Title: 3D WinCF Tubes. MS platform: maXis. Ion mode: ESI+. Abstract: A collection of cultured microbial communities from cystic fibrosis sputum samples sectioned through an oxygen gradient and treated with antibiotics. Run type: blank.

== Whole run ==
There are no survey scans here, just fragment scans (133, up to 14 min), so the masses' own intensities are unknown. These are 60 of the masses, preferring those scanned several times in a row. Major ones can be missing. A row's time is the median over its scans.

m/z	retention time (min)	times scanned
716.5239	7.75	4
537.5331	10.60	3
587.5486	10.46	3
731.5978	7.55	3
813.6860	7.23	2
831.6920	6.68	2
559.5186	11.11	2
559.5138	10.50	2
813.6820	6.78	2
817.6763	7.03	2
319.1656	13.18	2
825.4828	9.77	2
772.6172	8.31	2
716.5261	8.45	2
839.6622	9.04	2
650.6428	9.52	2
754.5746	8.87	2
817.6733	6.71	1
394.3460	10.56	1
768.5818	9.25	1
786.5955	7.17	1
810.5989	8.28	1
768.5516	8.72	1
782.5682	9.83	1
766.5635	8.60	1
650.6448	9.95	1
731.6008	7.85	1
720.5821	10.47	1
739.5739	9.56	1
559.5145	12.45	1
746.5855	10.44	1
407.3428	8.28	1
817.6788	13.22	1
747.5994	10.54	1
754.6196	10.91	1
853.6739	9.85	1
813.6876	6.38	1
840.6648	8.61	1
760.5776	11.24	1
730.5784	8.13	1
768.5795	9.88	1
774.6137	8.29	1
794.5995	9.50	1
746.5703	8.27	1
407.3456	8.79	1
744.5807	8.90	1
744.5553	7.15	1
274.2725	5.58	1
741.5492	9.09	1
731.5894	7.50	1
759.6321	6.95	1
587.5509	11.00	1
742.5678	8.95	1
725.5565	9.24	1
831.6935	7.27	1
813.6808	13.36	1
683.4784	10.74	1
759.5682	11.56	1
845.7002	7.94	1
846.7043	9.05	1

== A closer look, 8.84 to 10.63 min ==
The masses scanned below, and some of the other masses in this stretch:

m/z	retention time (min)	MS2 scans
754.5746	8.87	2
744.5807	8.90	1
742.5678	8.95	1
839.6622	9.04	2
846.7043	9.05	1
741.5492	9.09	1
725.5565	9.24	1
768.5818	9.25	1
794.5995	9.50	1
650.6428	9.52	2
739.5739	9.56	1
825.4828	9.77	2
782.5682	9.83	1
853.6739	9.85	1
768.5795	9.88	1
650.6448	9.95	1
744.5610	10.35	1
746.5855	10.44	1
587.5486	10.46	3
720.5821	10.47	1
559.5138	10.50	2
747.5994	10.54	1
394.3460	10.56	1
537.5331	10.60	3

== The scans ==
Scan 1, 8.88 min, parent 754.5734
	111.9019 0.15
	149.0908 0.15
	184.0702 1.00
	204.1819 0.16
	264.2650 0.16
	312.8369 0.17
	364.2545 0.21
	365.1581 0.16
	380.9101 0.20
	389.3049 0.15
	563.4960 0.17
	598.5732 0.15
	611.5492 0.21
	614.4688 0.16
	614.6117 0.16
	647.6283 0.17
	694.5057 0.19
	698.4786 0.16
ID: Best ion formula, uncertain: C43H81NO7P+.

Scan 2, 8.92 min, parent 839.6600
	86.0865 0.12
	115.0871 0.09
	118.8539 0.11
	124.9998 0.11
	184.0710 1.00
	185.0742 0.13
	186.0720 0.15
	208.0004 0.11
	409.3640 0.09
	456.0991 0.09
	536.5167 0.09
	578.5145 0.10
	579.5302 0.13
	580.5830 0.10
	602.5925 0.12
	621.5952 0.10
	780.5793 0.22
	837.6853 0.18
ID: Tentatively the lipid PC O-40:5 (C48H88NO7P, [M+NH4]+). Confidence 0.57.
Peak assignments:
  m/z 580.5830 C41H74N+
  m/z 579.5302 C37H71O4+
  m/z 578.5145 C36H68NO4+
  m/z 536.5167 C38H66N+
  m/z 409.3640 C26H49O3+
  m/z 124.9998 C2H6O4P+
  m/z 115.0871 C5H11N2O+

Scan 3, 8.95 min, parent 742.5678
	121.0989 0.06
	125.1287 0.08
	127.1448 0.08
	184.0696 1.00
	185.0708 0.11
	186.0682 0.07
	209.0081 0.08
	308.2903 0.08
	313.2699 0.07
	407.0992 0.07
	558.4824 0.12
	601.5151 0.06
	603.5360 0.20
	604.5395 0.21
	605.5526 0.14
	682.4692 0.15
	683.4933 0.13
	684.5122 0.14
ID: Best ion formula, uncertain: C42H81NO7P+. A better scan would help confirm this.

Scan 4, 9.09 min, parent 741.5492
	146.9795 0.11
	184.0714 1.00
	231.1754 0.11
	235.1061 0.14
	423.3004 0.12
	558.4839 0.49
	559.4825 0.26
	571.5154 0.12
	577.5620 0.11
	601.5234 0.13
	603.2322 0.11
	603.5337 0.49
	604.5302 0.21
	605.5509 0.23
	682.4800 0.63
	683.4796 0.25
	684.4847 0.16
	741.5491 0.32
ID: Best ion formula, uncertain: C39H79N2NaO7P+. A better scan would help confirm this. Confidence 0.64.
Peak assignments:
  m/z 741.5491 C39H79N2NaO7P+ (precursor)
  m/z 682.4800 C36H70NNaO7P+ (loss of C3H9N)
  m/z 231.1754 C16H23O+

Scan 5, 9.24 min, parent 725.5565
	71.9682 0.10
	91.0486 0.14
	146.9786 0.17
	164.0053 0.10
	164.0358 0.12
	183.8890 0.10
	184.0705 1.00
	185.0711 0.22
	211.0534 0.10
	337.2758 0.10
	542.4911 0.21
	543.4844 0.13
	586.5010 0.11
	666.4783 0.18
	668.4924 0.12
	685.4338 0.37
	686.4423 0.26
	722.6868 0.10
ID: Best ion formula, uncertain: C41H78N2O6P+.

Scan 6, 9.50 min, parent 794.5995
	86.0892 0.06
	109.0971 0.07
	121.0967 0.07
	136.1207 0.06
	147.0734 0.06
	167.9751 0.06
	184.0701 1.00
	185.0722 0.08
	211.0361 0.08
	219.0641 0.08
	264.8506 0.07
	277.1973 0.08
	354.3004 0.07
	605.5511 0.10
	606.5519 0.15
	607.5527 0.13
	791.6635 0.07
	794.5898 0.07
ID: The ion is C46H85NO7P+. A better scan would help confirm this.

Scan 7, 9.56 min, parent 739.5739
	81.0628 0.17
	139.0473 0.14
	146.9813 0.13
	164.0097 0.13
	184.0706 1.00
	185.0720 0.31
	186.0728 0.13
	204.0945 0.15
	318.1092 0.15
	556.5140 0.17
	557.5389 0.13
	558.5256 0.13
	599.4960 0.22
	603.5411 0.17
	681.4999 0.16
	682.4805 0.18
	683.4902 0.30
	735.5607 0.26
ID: Best ion formula, uncertain: C42H80N2O6P+.

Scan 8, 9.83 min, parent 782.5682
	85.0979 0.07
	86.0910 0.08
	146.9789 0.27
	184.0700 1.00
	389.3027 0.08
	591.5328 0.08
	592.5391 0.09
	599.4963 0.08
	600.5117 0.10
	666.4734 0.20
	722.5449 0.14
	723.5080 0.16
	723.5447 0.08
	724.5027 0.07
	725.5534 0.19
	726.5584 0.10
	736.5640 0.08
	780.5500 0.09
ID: Best ion formula, uncertain: C44H81NO8P+.

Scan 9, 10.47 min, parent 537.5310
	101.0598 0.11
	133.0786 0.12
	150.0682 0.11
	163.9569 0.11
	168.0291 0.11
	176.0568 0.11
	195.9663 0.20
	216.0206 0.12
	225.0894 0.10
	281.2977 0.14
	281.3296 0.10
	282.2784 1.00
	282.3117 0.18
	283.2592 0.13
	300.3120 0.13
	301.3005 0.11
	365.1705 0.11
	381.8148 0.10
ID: Best ion formula, uncertain: C34H69N2O2+. A better scan would help confirm this.

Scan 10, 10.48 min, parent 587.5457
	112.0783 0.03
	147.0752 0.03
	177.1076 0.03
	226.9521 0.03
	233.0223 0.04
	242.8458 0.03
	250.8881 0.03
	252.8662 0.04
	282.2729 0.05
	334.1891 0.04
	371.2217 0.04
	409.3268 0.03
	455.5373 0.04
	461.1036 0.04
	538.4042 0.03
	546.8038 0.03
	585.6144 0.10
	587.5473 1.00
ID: The ion is C36H72N2NaO2+. Another ion of the same compound would help confirm this.

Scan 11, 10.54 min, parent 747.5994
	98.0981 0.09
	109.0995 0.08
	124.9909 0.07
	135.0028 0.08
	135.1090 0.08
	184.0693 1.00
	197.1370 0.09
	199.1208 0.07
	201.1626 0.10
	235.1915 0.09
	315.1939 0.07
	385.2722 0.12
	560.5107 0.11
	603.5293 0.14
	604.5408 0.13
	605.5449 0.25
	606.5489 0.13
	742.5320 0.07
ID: Best ion formula, uncertain: C41H84N2O7P+.

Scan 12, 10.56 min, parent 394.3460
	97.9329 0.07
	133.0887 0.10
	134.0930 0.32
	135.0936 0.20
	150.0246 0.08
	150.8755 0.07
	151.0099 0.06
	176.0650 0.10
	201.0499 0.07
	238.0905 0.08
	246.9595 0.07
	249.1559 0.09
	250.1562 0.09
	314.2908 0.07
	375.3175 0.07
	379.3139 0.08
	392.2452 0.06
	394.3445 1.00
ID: Best ion formula, uncertain: C28H44N+. A better scan would help confirm this.

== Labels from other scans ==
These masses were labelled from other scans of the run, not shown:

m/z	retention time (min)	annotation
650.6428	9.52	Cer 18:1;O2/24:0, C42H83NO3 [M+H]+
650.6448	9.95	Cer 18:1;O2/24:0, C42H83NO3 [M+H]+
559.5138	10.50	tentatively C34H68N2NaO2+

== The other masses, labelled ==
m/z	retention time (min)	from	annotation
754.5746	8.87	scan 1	tentatively C43H81NO7P+
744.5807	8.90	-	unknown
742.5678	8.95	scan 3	tentatively C42H81NO7P+
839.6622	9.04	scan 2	tentatively PC O-40:5, C48H88NO7P [M+NH4]+
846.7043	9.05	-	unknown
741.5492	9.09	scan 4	tentatively C39H79N2NaO7P+
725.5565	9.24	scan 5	tentatively C41H78N2O6P+
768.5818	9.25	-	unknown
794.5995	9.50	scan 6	probably C46H85NO7P+
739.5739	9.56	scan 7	tentatively C42H80N2O6P+
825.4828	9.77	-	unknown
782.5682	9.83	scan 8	tentatively C44H81NO8P+
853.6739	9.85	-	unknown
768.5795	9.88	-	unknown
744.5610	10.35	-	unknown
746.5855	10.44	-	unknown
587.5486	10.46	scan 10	probably C36H72N2NaO2+
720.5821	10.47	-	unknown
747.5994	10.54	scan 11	tentatively C41H84N2O7P+
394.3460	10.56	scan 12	tentatively C28H44N+
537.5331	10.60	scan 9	tentatively C34H69N2O2+